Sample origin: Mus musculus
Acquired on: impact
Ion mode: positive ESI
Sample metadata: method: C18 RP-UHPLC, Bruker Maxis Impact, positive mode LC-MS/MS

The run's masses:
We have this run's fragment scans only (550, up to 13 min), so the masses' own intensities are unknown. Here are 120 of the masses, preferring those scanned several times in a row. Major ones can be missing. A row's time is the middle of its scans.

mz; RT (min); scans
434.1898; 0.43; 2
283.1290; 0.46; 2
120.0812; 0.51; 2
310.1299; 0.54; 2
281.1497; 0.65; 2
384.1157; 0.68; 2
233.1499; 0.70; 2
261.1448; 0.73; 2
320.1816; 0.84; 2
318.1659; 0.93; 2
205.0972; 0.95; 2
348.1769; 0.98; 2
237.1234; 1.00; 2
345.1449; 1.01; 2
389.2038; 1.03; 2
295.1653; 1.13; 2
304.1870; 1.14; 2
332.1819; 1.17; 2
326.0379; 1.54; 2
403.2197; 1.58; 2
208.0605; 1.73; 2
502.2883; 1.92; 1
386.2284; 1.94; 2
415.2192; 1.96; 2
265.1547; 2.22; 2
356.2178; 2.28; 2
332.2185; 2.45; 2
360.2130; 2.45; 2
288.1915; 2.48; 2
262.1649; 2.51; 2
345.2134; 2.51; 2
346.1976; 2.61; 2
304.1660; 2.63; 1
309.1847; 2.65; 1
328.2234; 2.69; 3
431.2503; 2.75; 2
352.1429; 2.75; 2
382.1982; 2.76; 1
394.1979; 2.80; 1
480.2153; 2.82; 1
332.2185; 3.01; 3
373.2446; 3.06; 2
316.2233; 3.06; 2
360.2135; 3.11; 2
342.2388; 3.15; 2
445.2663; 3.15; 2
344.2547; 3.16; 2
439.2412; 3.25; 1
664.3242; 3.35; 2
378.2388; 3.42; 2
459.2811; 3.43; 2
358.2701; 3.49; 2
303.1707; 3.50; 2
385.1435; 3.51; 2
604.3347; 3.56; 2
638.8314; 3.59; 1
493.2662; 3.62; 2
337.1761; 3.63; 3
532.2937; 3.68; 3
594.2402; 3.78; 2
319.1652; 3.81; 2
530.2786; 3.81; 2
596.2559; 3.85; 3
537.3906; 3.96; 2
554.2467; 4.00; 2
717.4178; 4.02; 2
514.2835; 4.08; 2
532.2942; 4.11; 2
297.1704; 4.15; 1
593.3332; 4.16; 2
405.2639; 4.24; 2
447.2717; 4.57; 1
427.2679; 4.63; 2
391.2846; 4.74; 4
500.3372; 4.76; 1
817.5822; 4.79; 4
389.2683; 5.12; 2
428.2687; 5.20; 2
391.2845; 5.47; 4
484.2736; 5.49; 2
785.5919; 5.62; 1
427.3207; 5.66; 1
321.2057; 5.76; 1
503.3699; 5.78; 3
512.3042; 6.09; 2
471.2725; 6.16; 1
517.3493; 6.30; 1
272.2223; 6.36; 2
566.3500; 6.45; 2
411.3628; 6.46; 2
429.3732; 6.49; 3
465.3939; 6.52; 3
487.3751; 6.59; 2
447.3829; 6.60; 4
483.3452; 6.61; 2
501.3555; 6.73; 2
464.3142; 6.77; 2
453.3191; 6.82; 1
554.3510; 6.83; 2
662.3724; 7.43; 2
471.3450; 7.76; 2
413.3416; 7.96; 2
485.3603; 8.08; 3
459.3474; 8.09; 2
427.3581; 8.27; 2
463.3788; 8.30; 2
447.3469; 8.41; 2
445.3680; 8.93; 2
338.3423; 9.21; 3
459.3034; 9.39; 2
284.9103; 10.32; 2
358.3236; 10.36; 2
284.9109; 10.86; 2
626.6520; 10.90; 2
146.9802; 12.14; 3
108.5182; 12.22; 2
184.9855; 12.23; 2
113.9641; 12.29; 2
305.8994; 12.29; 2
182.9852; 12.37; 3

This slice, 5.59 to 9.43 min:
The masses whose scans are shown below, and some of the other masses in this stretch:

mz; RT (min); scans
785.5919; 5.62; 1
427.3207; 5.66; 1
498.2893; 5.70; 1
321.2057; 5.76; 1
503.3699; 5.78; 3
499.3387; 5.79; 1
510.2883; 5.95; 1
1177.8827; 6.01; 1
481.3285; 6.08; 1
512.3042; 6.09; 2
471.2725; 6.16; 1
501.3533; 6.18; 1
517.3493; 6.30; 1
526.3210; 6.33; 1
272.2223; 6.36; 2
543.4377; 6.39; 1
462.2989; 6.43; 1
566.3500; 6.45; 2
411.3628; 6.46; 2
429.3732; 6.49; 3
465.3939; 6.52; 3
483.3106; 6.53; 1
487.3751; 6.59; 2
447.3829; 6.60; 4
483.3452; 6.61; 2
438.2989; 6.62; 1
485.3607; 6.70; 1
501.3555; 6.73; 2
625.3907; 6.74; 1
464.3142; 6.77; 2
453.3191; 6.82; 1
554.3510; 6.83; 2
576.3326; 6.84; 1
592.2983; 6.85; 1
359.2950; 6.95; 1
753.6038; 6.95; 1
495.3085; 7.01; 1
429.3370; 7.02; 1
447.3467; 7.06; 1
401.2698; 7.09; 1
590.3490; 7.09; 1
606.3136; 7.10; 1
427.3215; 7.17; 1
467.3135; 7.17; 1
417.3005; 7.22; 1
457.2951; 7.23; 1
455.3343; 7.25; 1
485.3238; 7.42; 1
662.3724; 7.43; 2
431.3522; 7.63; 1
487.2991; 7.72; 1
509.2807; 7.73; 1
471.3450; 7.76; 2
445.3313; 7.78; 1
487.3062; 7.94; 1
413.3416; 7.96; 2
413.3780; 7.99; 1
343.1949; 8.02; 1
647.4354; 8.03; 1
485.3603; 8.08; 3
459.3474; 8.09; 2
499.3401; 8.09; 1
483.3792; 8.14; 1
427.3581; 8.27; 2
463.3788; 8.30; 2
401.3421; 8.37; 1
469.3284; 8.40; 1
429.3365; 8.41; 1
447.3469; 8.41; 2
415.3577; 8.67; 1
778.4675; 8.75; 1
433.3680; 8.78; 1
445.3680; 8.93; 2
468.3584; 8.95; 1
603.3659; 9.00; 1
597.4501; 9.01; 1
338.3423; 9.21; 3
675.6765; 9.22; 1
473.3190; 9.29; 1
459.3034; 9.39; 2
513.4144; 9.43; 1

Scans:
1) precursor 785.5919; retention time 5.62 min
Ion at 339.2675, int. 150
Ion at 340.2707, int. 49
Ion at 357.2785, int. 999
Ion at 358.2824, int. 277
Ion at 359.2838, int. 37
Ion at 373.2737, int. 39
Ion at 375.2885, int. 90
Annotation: The ion is C48H81O8+.
Assigned peaks:
339.2675: C24H35O+
357.2785: C24H37O2+
375.2885: C24H39O3+

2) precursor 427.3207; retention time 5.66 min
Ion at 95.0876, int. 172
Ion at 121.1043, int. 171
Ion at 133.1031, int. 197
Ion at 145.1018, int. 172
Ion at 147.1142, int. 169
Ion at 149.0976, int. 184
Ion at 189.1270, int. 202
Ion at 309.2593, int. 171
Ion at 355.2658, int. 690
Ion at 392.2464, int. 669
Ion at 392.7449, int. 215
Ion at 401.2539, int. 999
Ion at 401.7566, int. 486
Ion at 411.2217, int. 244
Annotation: Ion formula probably C28H43O3+. Some main peaks are unassigned, so the spectrum may be mixed.

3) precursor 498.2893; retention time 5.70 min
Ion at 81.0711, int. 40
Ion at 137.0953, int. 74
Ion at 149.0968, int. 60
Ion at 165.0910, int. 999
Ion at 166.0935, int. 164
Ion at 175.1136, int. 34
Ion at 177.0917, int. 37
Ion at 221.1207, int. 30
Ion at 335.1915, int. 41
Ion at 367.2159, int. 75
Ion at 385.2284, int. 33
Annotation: Ion formula probably C26H44NO6S+. A better scan would help confirm this.
Assigned peaks:
137.0953: C9H13O+
149.0968: C10H13O+
165.0910: C10H13O2+
367.2159: C17H35O6S+ (C9H9N lost)

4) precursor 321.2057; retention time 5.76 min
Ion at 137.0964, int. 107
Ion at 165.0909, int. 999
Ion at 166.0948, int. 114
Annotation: [M+H]+ of 5'-Carboxy-alpha-chromanol (C19H28O4); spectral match. Cc1c(C)c2c(c(C)c1O)CCC(C)(CCCC(C)C(=O)O)O2.
Assigned peaks:
137.0964: C9H13O+ (C10H16O3 lost)
165.0909: C10H13O2+ (C9H16O2 lost)

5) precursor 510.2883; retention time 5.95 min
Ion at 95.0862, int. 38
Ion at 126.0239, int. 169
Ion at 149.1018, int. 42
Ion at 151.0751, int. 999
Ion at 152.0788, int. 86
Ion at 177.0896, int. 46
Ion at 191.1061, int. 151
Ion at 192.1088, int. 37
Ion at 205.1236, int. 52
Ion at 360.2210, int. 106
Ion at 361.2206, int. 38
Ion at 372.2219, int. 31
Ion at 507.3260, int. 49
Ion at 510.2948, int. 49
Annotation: Ion C27H44NO6S+, likely [M+H]+ of C27H43NO6S; structure open.
Structure candidates for C27H43NO6S [M+H]+, most likely first:
CC(=CCCC(C)CCCC1(C)CCc2cc(O)c(C)c(C)c2O1)CCC(=O)NCCS(=O)(=O)O (in silico): 16%
something else: 84%
Assigned peaks:
151.0751: C9H11O2+
191.1061: C12H15O2+
360.2210: C18H34NO4S+ (C9H10O2 lost)
510.2948: C27H44NO6S+ precursor

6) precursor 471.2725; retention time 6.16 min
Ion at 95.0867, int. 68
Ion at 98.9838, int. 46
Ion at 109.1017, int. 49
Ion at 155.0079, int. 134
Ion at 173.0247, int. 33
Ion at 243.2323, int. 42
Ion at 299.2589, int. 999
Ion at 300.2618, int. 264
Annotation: [M+H]+ of LPG 15:0, C21H43O9P.
Assigned peaks:
98.9838: H4O4P+
109.1017: C8H13+
243.2323: C15H31O2+
299.2589: C18H35O3+ (C3H9O6P lost)

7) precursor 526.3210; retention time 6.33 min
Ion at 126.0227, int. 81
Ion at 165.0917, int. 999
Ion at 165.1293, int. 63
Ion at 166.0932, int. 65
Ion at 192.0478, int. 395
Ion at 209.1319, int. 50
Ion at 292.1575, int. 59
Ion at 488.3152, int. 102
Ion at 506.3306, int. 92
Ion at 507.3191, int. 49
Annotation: Ion C28H48NO6S+, likely [M+H]+ of C28H47NO6S; structure open. Likely class: Prenol lipids. A better scan would help confirm this.
Structure candidates for C28H47NO6S [M+H]+, most likely first:
Cc1c(C)c2c(c(C)c1O)CCC(C)(CCCC(C)CCCC(C)CCC(=O)NCCS(=O)(=O)O)O2 (in silico): 14%
something else: 86%
Assigned peaks:
126.0227: C2H8NO3S+
165.0917: C10H13O2+
192.0478: C10H10NOS+
209.1319: C16H17+
292.1575: C13H26NO4S+

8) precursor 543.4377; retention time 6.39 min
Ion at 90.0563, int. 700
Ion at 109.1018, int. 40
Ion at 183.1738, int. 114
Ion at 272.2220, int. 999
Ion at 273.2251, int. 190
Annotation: The ion is C30H59N2O6+. Likely class: Carboxylic acids and derivatives.
Assigned peaks:
109.1018: C8H13+
183.1738: C12H23O+
272.2220: C15H30NO3+

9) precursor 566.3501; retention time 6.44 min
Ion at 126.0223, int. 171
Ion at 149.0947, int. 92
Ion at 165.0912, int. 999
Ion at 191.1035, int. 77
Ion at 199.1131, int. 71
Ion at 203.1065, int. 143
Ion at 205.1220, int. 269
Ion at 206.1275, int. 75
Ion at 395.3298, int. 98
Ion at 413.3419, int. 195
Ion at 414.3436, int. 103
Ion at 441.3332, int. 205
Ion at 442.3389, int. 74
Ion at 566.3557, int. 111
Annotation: Ion formula probably C31H52NO6S+.
Assigned peaks:
126.0223: C2H8NO3S+
165.0912: C10H13O2+
203.1065: C13H15O2+
205.1220: C13H17O2+
395.3298: C28H43O+ (C3H9NO5S lost)
413.3419: C28H45O2+ (C3H7NO4S lost)
566.3557: C31H52NO6S+ precursor

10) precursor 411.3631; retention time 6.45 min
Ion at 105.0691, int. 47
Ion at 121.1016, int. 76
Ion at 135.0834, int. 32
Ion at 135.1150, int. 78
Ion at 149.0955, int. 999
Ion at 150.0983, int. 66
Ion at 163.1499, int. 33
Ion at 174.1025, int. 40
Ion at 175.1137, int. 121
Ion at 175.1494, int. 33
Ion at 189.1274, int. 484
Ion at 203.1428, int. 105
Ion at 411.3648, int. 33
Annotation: Tentatively CC(C)=CCCC(C)CCCC(C)=CCCC1(C)CCc2cc(C)c(C)c(C)c2O1 or a related isomer (C29H46O, [M+H]+). Likely class: Prenol lipids.
Structure candidates, most likely first:
CC(C)=CCCC(C)CCCC(C)=CCCC1(C)CCc2cc(C)c(C)c(C)c2O1 as [M+H]+: 9%
CC(C)=CCCC(C)CCCC(C)CCCC1(C)CCc2c(C)c(O)c(C)c(C)c2O1 as [M+H-H2O]+: 6%
CC(C)=CCCC(C)CCCC(C)=CCCC1(C)CCc2c(C)cc(C)c(C)c2O1 as [M+H]+ (in silico): 3%
something else: 82%
Assigned peaks:
105.0691: C8H9+
121.1016: C9H13+
149.0955: C10H13O+
189.1274: C13H17O+
203.1428: C14H19O+
411.3648: C29H47O+ precursor

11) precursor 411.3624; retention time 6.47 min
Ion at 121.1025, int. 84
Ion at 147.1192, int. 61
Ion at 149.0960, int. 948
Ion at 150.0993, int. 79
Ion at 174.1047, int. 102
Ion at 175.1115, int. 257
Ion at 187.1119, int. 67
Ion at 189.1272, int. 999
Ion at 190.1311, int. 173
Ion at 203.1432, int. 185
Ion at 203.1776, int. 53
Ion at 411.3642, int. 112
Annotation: The ion is C29H47O+. Likely class: Prenol lipids.
Assigned peaks:
149.0960: C10H13O+
174.1047: C12H14O+•
175.1115: C12H15O+
187.1119: C13H15O+
189.1272: C13H17O+
203.1432: C14H19O+
411.3642: C29H47O+ precursor

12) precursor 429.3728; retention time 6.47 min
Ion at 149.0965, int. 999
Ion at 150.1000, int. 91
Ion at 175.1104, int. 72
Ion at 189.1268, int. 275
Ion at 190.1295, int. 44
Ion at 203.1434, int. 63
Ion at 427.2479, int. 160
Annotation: The ion is C29H49O2+.
Structure candidates for C29H48O2 [M+H]+, most likely first:
CC(C)=CCCC(C)CCCC(C)CCCC1(C)CCc2c(C)c(O)c(C)c(C)c2O1: 9%
Cc1cc(C)c2c(c1C)OC(C)(CCCC(C)CCCC(C)CCCC1(C)CO1)CC2 (in silico): 6%
Cc1cc(C)c2c(c1C)OC(C)(CCCC(C)CCCC(C)CCCC(C)C=O)CC2 (in silico): 4%
something else: 81%
Assigned peaks:
149.0965: C10H13O+
189.1268: C13H17O+
203.1434: C14H19O+

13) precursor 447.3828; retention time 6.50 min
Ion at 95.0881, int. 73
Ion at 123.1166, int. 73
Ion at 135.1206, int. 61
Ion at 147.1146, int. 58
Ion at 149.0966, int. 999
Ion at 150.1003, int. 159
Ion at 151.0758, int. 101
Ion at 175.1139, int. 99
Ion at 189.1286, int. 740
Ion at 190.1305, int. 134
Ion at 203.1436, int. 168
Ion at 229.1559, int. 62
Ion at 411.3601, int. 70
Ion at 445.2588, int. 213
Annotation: Ion formula probably C29H51O3+. This ion alone may not settle the call.
Assigned peaks:
123.1166: C9H15+
149.0966: C10H13O+
151.0758: C9H11O2+
203.1436: C14H19O+

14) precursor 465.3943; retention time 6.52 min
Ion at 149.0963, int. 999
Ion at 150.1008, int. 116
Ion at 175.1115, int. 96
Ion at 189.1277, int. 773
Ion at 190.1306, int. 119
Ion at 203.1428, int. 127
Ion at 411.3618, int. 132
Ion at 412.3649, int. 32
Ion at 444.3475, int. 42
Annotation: Ion C29H53O4+, likely [M+H]+ of C29H52O4; structure open.
Assigned peaks:
149.0963: C10H13O+
175.1115: C12H15O+
189.1277: C13H17O+
203.1428: C14H19O+
411.3618: C29H47O+ (3 H2O lost)

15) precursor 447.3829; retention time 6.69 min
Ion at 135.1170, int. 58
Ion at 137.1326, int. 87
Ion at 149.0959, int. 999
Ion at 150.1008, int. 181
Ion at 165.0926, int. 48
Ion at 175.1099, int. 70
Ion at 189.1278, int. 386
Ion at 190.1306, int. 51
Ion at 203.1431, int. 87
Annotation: Elutes with scan 14, and together they fit one molecule, C29H52O4, as [M+H]+ there and [M+H-H2O]+ here. The ion is then C29H51O3+.
Structure candidates for C29H50O3 [M+H]+, most likely first:
13-hydroxy-alpha-tocopherol, Cc1c(C)c2c(c(C)c1O)CCC(C)(CCCC(C)CCCC(C)CCCC(C)CO)O2: 7%
Cc1c(C)c2c(c(C)c1O)CCC(C)(CCCC(C)CCCC(C)CCCC(C)(C)O)O2: 5%
Tocopherylquinone, CC1=C(C)C(=O)C(CCC(C)(O)CCCC(C)CCCC(C)CCCC(C)C)=C(C)C1=O: 3%
something else: 85%
Assigned peaks:
135.1170: C10H15+
137.1326: C10H17+
149.0959: C10H13O+
189.1278: C13H17O+
203.1431: C14H19O+

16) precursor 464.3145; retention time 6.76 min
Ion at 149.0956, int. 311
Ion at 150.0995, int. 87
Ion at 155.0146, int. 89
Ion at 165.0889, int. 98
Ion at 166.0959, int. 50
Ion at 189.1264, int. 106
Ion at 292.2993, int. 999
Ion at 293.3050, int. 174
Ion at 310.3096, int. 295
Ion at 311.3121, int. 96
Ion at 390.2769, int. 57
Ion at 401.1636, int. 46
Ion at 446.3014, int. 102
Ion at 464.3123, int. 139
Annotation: Ion C23H47NO6P+, likely [M+H]+ of C23H46NO6P; structure open. Likely class: Glycerophospholipids.
Structure candidates for C23H46NO6P [M+H]+, most likely first:
CCCCCC=CCC=CCCCCCCCCNCCOP(=O)(O)OCC(O)CO (in silico): 14%
something else: 86%
Assigned peaks:
149.0956: C10H13O+
292.2993: C20H38N+ (C3H9O6P lost)
310.3096: C20H40NO+ (C3H7O5P lost)
390.2769: C20H41NO4P+ (C3H6O2 lost)
446.3014: C23H45NO5P+ (H2O lost)
464.3123: C23H47NO6P+ precursor

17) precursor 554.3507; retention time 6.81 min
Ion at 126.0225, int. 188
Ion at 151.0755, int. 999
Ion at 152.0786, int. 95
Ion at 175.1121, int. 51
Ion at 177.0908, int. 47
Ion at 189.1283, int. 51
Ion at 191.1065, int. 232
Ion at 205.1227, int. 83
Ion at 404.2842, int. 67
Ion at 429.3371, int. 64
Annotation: Ion C30H52NO6S+, likely [M+H]+ of C30H51NO6S; structure open. Likely class: Prenol lipids.
Structure candidates for C30H51NO6S [M+H]+, most likely first:
Cc1c(O)cc2c(c1C)OC(C)(CCCC(C)CCCC(C)CCCC(C)C(=O)NCCS(=O)(=O)O)CC2 (in silico): 20%
something else: 80%
Assigned peaks:
126.0225: C2H8NO3S+
151.0755: C9H11O2+
175.1121: C12H15O+
177.0908: C11H13O2+
189.1283: C13H17O+
191.1065: C12H15O2+
205.1227: C13H17O2+
404.2842: C21H42NO4S+ (C9H10O2 lost)
429.3371: C28H45O3+ (C2H7NO3S lost)

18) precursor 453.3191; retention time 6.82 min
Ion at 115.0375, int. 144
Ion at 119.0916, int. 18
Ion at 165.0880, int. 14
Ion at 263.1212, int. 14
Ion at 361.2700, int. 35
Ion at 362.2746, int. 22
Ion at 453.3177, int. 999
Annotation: Formula: undetermined. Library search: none.

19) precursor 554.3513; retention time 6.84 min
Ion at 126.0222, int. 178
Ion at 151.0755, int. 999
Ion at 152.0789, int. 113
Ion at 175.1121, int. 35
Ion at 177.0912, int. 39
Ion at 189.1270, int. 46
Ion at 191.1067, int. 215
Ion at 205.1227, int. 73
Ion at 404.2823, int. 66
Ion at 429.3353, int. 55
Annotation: Ion C30H52NO6S+, likely [M+H]+ of C30H51NO6S; structure open. Likely class: Prenol lipids.
Structure candidates for C30H51NO6S [M+H]+, most likely first:
Cc1c(O)cc2c(c1C)OC(C)(CCCC(C)CCCC(C)CCCC(C)C(=O)NCCS(=O)(=O)O)CC2 (in silico): 21%
something else: 79%
Assigned peaks:
126.0222: C2H8NO3S+
151.0755: C9H11O2+
189.1270: C13H17O+
191.1067: C12H15O2+
205.1227: C13H17O2+
404.2823: C21H42NO4S+ (C9H10O2 lost)
429.3353: C28H45O3+ (C2H7NO3S lost)

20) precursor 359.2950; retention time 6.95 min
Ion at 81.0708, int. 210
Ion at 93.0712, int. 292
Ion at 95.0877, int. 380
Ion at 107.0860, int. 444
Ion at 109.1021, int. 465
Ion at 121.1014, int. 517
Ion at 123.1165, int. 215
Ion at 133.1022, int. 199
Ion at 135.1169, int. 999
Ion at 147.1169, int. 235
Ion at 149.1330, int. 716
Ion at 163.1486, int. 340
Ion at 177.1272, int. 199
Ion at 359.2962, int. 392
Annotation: The ion is C24H39O2+.
Assigned peaks:
81.0708: C6H9+
107.0860: C8H11+
109.1021: C8H13+
121.1014: C9H13+
123.1165: C9H15+
133.1022: C10H13+
135.1169: C10H15+
147.1169: C11H15+
149.1330: C11H17+
163.1486: C12H19+ (C12H20O2 lost)
177.1272: C12H17O+ (C12H22O lost)
359.2962: C24H39O2+ precursor

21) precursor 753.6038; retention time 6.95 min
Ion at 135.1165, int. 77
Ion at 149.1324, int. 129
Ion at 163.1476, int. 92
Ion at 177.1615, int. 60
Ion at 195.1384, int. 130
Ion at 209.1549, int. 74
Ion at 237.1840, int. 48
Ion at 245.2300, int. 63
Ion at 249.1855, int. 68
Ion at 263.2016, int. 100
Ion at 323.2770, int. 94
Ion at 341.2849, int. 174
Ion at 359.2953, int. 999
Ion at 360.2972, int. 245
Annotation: The ion is C48H81O6+. Likely class: Steroids and steroid derivatives.
Assigned peaks:
135.1165: C10H15+
149.1324: C11H17+
163.1476: C12H19+
195.1384: C12H19O2+
249.1855: C16H25O2+
263.2016: C17H27O2+
341.2849: C24H37O+
359.2953: C24H39O2+

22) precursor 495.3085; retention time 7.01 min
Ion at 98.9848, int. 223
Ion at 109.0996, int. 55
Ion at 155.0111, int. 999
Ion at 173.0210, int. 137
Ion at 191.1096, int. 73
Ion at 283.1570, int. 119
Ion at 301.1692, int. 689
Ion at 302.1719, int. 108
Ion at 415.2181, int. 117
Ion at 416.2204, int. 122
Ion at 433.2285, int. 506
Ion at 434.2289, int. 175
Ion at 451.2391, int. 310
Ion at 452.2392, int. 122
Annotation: The ion is C24H48O8P+. A better scan would help confirm this. Some main peaks are unassigned, so the spectrum may be mixed.

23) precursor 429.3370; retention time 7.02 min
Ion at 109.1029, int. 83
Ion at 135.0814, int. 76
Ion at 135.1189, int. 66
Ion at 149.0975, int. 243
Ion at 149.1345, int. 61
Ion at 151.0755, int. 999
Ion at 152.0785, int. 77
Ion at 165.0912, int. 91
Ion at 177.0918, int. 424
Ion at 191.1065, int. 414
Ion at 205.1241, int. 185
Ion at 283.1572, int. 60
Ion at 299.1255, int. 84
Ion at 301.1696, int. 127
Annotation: The ion is C28H45O3+. A better scan would help confirm this.
Structure candidates, most likely first:
13'-Carboxy-gamma-tocopherol, Cc1c(O)cc2c(c1C)OC(C)(CCCC(C)CCCC(C)CCCC(C)C(=O)O)CC2 as [M+H-H2O]+: 25%
CC(C)=CCCC(C)=CCCC(C)=CCCC(C)(O)CCc1cc(O)c(C)c(C)c1O as [M+H]+: 3%
something else: 72%
Assigned peaks:
135.0814: C9H11O+
151.0755: C9H11O2+
165.0912: C10H13O2+
177.0918: C11H13O2+
191.1065: C12H15O2+

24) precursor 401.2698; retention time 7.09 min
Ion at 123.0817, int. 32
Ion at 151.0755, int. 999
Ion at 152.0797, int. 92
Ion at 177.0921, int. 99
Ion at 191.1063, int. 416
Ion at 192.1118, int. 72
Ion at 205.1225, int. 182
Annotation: Tentatively 11'-carboxy-gamma-tocotrienol, CC(=CCCC1(C)CCc2cc(O)c(C)c(C)c2O1)CCC=C(C)CCC(=O)O (C25H36O4, [M+H]+).
Structure candidates for C25H36O4 [M+H]+, most likely first:
11'-carboxy-gamma-tocotrienol, CC(=CCCC1(C)CCc2cc(O)c(C)c(C)c2O1)CCC=C(C)CCC(=O)O: 54%
something else: 46%
Assigned peaks:
151.0755: C9H11O2+
177.0921: C11H13O2+
191.1063: C12H15O2+
205.1225: C13H17O2+ (C12H20O2 lost)

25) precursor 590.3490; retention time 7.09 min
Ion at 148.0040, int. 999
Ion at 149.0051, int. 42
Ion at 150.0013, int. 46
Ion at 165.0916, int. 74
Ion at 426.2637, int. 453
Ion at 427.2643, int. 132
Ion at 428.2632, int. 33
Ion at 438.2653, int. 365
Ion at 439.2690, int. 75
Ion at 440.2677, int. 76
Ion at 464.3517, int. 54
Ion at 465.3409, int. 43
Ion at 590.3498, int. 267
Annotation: Ion C31H53NNaO6S+, likely [M+Na]+ of C31H53NO6S; structure open.
Structure candidates for C31H53NO6S [M+Na]+, most likely first:
Cc1c(C)c2c(c(C)c1O)CCC(C)(CCCC(C)CCCC(C)CCCC(C)C(=O)NCCS(=O)(=O)O)O2 (in silico): 15%
something else: 85%
Assigned peaks:
165.0916: C10H13O2+
426.2637: C21H41NNaO4S+ (C10H12O2 lost)
438.2653: C22H41NNaO4S+ (C9H12O2 lost)
465.3409: C28H49O3S+ (C3H4NNaO3 lost)
590.3498: C31H53NNaO6S+ precursor

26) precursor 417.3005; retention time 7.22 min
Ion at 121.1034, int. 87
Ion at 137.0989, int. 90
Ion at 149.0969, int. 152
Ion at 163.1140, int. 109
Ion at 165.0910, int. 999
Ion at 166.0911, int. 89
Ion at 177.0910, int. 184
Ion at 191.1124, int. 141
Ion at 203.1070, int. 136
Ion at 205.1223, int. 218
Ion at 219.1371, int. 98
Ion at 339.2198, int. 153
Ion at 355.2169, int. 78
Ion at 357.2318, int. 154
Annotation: Ion C26H41O4+, likely [M+H]+ of C26H40O4; structure open.
Assigned peaks:
149.0969: C10H13O+
165.0910: C10H13O2+
177.0910: C11H13O2+
203.1070: C13H15O2+
205.1223: C13H17O2+
219.1371: C14H19O2+ (C12H22O2 lost)

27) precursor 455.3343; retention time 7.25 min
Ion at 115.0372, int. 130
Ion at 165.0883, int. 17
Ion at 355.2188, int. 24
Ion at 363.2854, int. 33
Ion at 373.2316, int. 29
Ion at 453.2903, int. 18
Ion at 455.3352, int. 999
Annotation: Ion formula probably C24H48NaO6+.
Assigned peaks:
115.0372: C3H8NaO3+
165.0883: C8H14NaO2+
455.3352: C24H48NaO6+ precursor

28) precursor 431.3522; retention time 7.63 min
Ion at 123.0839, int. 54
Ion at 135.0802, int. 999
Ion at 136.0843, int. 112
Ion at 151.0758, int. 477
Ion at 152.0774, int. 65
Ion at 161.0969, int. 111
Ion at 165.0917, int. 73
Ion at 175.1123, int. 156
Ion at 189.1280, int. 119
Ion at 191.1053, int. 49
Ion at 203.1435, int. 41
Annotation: The ion is C28H47O3+.
Structure candidates for C28H46O3 [M+H]+, most likely first:
Cc1ccc2c(c1C)OC(C)(CCCC(C)CCCC(C)CCCC(C)C(=O)O)CC2 (in silico): 14%
something else: 86%
Assigned peaks:
135.0802: C9H11O+
151.0758: C9H11O2+
161.0969: C11H13O+
165.0917: C10H13O2+
175.1123: C12H15O+
189.1280: C13H17O+
203.1435: C14H19O+

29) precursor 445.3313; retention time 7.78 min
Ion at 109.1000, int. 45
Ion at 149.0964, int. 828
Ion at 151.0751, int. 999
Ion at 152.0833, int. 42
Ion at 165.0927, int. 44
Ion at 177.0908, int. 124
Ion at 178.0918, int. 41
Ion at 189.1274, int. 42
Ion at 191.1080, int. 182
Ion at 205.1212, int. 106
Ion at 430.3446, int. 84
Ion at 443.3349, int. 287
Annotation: Ion formula probably C28H45O4+.
Assigned peaks:
149.0964: C10H13O+
151.0751: C9H11O2+
177.0908: C11H13O2+
189.1274: C13H17O+

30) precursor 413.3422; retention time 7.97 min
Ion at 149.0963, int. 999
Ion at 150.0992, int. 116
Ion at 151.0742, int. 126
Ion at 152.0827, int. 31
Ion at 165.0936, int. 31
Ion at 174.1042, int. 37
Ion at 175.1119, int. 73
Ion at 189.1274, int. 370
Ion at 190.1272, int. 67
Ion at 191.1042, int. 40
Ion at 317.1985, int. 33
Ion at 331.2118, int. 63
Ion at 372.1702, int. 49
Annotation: Ion formula probably C28H45O2+. This spectrum alone may not be enough to confirm it.
Structure candidates for C28H44O2 [M+H]+, most likely first:
CC(C)=CCCC(C)CCCC(C)=CCCC1(C)CCc2cc(O)c(C)c(C)c2O1: 14%
CC(=CCCC1(C)CCc2c(C)c(O)cc(C)c2O1)CCC=C(C)CCCC(C)C: 8%
something else: 78%
Assigned peaks:
149.0963: C10H13O+
175.1119: C12H15O+
189.1274: C13H17O+

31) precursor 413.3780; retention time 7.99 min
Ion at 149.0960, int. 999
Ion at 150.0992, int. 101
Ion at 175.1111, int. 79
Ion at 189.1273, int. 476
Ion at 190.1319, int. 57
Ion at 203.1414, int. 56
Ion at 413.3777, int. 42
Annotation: Tentatively alpha-Tocopherol, Cc1c(C)c2c(c(C)c1O)CCC(C)(CCCC(C)CCCC(C)CCCC(C)C)O2 or a related isomer (C29H50O2, [M+H-H2O]+). Likely class: Prenol lipids.
Assigned peaks:
149.0960: C10H13O+
175.1111: C12H15O+
189.1273: C13H17O+
413.3777: C29H49O+ precursor

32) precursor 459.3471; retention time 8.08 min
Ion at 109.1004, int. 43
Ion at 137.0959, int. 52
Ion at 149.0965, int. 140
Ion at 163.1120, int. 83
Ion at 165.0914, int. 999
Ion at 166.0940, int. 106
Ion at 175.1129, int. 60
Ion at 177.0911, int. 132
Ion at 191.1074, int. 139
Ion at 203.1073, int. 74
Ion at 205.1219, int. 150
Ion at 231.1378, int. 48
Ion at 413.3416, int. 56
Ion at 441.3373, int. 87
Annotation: The ion is C29H47O4+.
Assigned peaks:
109.1004: C8H13+
137.0959: C9H13O+
149.0965: C10H13O+
163.1120: C11H15O+
165.0914: C10H13O2+
177.0911: C11H13O2+
191.1074: C12H15O2+
203.1073: C13H15O2+
205.1219: C13H17O2+
231.1378: C15H19O2+
413.3416: C28H45O2+ (CH2O2 lost)
441.3373: C29H45O3+ (H2O lost)

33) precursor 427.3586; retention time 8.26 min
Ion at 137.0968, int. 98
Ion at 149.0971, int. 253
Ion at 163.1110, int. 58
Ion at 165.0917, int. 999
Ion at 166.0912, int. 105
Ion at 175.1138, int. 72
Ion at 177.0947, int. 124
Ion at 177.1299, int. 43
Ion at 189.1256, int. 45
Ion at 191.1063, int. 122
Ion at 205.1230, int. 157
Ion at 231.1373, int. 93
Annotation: The ion is C29H47O2+.
Structure candidates for C29H46O2 [M+H]+, most likely first:
CC(C)=CCCC(C)=CCCC(C)CCCC1(C)CCc2c(C)c(O)c(C)c(C)c2O1: 48%
something else: 52%
Assigned peaks:
137.0968: C9H13O+
149.0971: C10H13O+
163.1110: C11H15O+
165.0917: C10H13O2+
191.1063: C12H15O2+
205.1230: C13H17O2+
231.1373: C15H19O2+ (C14H28 lost)

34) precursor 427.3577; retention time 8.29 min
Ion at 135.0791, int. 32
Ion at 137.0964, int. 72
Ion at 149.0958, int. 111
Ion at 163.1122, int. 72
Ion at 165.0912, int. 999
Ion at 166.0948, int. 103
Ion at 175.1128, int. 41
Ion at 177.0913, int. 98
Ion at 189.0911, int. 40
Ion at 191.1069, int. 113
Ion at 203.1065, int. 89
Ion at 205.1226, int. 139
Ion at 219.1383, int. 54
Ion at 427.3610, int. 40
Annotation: The ion is C29H47O2+.
Structure candidates for C29H46O2 [M+H]+, most likely first:
CC(C)=CCCC(C)=CCCC(C)CCCC1(C)CCc2c(C)c(O)c(C)c(C)c2O1: 48%
something else: 52%
Assigned peaks:
137.0964: C9H13O+
149.0958: C10H13O+
163.1122: C11H15O+
165.0912: C10H13O2+
175.1128: C12H15O+
177.0913: C11H13O2+
189.0911: C12H13O2+
191.1069: C12H15O2+
203.1065: C13H15O2+
205.1226: C13H17O2+
219.1383: C14H19O2+
427.3610: C29H47O2+ precursor

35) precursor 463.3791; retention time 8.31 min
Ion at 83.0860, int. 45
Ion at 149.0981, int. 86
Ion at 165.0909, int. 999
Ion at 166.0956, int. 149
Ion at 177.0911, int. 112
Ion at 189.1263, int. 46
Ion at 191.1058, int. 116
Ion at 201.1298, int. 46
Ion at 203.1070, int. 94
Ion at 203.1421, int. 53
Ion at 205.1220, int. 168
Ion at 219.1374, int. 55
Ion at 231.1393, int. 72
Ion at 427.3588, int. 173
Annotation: Ion C29H51O4+, likely [M+H]+ of C29H50O4; structure open.
Structure candidates for C29H50O4 [M+H]+, most likely first:
Cc1c(C)c2c(c(C)c1O)CCC(C)(CCCC(C)CCCC(C)(O)CCCC(C)(C)O)O2: 22%
Cc1c(C)c2c(c(C)c1O)CCC(C)(CCCC(C)CC(O)CC(C)CCCC(C)(C)O)O2: 5%
CC1=C(C)C(=O)C(CCC(C)(O)CCCC(C)CCCC(C)CCCC(C)CO)=C(C)C1=O: 4%
something else: 69%
Assigned peaks:
83.0860: C6H11+
165.0909: C10H13O2+
177.0911: C11H13O2+
191.1058: C12H15O2+
203.1070: C13H15O2+
205.1220: C13H17O2+
219.1374: C14H19O2+
427.3588: C29H47O2+ (2 H2O lost)

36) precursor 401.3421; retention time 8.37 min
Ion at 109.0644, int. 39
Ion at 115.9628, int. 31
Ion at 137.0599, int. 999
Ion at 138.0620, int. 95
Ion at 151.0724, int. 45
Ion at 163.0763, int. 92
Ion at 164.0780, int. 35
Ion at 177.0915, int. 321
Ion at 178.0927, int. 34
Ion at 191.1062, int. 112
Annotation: The ion is C27H45O2+.
Assigned peaks:
137.0599: C8H9O2+
163.0763: C10H11O2+
177.0915: C11H13O2+
191.1062: C12H15O2+

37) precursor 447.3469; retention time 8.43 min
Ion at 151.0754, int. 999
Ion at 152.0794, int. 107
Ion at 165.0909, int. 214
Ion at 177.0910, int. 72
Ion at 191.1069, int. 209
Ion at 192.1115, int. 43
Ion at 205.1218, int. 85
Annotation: The ion is C28H47O4+. Likely class: Prenol lipids.
Assigned peaks:
151.0754: C9H11O2+
165.0909: C10H13O2+
177.0910: C11H13O2+
191.1069: C12H15O2+
205.1218: C13H17O2+

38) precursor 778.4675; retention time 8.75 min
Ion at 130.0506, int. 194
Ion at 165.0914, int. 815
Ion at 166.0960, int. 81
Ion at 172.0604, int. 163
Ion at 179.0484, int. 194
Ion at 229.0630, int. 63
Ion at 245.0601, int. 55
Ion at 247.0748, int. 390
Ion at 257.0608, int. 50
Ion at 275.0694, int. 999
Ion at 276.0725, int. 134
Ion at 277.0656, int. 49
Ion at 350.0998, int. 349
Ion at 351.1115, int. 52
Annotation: Ion formula probably C41H68N3O9S+.
Assigned peaks:
130.0506: C5H8NO3+
165.0914: C10H13O2+
172.0604: C7H10NO4+
351.1115: C14H23O8S+

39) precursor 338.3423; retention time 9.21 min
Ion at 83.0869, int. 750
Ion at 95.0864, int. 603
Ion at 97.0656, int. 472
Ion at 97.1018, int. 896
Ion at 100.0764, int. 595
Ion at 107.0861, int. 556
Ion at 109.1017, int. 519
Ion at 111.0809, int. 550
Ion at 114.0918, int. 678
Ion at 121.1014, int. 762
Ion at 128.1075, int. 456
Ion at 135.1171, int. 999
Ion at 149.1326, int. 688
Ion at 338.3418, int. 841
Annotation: The ion is C22H44NO+.
Assigned peaks:
95.0864: C7H11+
97.0656: C6H9O+
97.1018: C7H13+
100.0764: C5H10NO+
107.0861: C8H11+
109.1017: C8H13+
111.0809: C7H11O+
114.0918: C6H12NO+
121.1014: C9H13+
128.1075: C7H14NO+
135.1171: C10H15+
149.1326: C11H17+
338.3418: C22H44NO+ precursor

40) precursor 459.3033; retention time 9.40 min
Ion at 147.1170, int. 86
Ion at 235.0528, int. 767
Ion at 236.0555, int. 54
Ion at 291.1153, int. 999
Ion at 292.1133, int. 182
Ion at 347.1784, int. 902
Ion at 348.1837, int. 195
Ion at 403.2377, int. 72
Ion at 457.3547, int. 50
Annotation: Ion C28H44O3P+, likely [M+H]+ of C28H43O3P; structure open.
Structure candidates for C28H43O3P [M+H]+, most likely first:
bis(2,4-ditert-butylphenyl) hydrogen phosphite, CC(C)(C)c1ccc(OP(O)Oc2ccc(C(C)(C)C)cc2C(C)(C)C)c(C(C)(C)C)c1: 49%
bis(3,5-ditert-butylphenyl) hydrogen phosphite, CC(C)(C)c1cc(OP(O)Oc2cc(C(C)(C)C)cc(C(C)(C)C)c2)cc(C(C)(C)C)c1: 3%
bis(3,4-ditert-butylphenyl) hydrogen phosphite, CC(C)(C)c1ccc(OP(O)Oc2ccc(C(C)(C)C)c(C(C)(C)C)c2)cc1C(C)(C)C: 3%
something else: 45%
Assigned peaks:
147.1170: C11H15+
235.0528: C12H12O3P+
291.1153: C16H20O3P+ (C12H24 lost)
347.1784: C20H28O3P+ (C8H16 lost)

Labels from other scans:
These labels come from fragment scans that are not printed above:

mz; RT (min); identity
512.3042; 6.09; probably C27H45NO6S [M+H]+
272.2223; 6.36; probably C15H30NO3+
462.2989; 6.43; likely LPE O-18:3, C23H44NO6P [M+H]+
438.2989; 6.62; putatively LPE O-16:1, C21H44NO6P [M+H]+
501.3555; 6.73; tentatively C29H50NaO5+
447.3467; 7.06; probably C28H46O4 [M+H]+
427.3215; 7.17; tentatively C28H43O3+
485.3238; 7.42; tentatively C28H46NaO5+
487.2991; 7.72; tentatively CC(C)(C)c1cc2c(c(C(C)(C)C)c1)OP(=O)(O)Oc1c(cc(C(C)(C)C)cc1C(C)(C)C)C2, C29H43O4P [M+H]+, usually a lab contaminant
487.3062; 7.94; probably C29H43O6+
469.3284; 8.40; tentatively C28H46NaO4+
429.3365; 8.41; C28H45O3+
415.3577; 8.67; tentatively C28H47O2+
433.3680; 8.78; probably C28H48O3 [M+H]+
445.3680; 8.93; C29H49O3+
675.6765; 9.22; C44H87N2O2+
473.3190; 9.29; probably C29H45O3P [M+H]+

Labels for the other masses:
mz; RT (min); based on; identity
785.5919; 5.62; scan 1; C48H81O8+
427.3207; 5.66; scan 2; tentatively C28H43O3+ (the spectrum may be mixed)
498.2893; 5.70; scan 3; tentatively C26H44NO6S+
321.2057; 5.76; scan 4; putatively 5'-Carboxy-alpha-chromanol, C19H28O4 [M+H]+
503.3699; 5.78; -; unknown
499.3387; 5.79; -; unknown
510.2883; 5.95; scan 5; probably C27H43NO6S [M+H]+
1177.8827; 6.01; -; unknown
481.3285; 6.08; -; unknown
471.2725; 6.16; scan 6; LPG 15:0, C21H43O9P [M+H]+
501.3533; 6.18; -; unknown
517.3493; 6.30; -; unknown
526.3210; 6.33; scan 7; probably C28H47NO6S [M+H]+
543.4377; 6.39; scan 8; C30H59N2O6+
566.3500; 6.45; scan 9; tentatively C31H52NO6S+
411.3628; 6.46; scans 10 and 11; tentatively CC(C)=CCCC(C)CCCC(C)=CCCC1(C)CCc2cc(C)c(C)c(C)c2O1 or an isomer, C29H46O [M+H]+
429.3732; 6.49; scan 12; C29H49O2+
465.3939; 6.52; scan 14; probably C29H52O4 [M+H]+
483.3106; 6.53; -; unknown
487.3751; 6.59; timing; probably [M+Na]+ of the molecule that gives 465.3939 (C29H52O4)
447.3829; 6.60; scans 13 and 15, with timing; probably [M+H-H2O]+ of the molecule that gives 465.3939 (C29H52O4)
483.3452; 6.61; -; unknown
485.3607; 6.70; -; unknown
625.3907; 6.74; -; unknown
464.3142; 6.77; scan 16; probably C23H46NO6P [M+H]+
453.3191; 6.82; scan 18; unknown
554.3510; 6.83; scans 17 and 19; probably C30H51NO6S [M+H]+
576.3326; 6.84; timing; probably [M+Na]+ of the molecule that gives 554.3510 (C30H51NO6S)
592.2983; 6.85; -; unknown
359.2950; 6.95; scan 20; C24H39O2+
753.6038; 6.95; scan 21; C48H81O6+
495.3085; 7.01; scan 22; probably C24H48O8P+ (the spectrum may be mixed)
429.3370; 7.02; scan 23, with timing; probably [M+H-H2O]+ of the molecule that gives 447.3467 (C28H46O4)
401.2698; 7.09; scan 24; tentatively 11'-carboxy-gamma-tocotrienol, C25H36O4 [M+H]+
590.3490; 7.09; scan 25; probably C31H53NO6S [M+Na]+
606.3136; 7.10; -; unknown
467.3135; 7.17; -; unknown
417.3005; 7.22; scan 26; probably C26H40O4 [M+H]+
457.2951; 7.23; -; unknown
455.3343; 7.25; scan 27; tentatively C24H48NaO6+
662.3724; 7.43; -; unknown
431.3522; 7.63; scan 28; C28H47O3+
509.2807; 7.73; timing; probably [M+Na]+ of the molecule that gives 487.2991 (C29H43O4P), usually a lab contaminant
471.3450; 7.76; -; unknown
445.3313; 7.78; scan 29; tentatively C28H45O4+
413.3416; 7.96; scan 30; tentatively C28H45O2+
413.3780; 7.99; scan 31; tentatively alpha-Tocopherol or an isomer, C29H50O2 [M+H-H2O]+
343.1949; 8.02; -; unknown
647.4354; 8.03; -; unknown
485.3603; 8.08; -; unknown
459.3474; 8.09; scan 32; C29H47O4+
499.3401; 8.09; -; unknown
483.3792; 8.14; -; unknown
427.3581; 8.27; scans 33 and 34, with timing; probably [M+H-2H2O]+ of the molecule that gives 463.3788 (C29H50O4)
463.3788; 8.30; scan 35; probably C29H50O4 [M+H]+
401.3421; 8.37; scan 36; C27H45O2+
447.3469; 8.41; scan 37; C28H47O4+
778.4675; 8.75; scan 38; tentatively C41H68N3O9S+
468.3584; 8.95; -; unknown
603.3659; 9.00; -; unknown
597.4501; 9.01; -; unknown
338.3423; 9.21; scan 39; C22H44NO+
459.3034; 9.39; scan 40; probably C28H43O3P [M+H]+
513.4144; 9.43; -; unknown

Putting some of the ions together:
- At 6.52 min, 3 masses probably come from one molecule, C29H52O4: 465.3939 [M+H]+, 487.3751 [M+Na]+ and 447.3829 [M+H-H2O]+.
- At 6.83 min, 2 masses probably come from one molecule, C30H51NO6S: 554.3510 [M+H]+ and 576.3326 [M+Na]+.
- At 7.06 min, 2 masses probably come from one molecule, C28H46O4: 447.3467 [M+H]+ and 429.3370 [M+H-H2O]+.
- At 7.72 min, 2 masses probably come from one molecule, tentatively CC(C)(C)c1cc2c(c(C(C)(C)C)c1)OP(=O)(O)Oc1c(cc(C(C)(C)C)cc1C(C)(C)C)C2 (C29H43O4P), usually a lab contaminant: 487.2991 [M+H]+ and 509.2807 [M+Na]+.
- At 8.30 min, 2 masses probably come from one molecule, C29H50O4: 463.3788 [M+H]+ and 427.3581 [M+H-2H2O]+.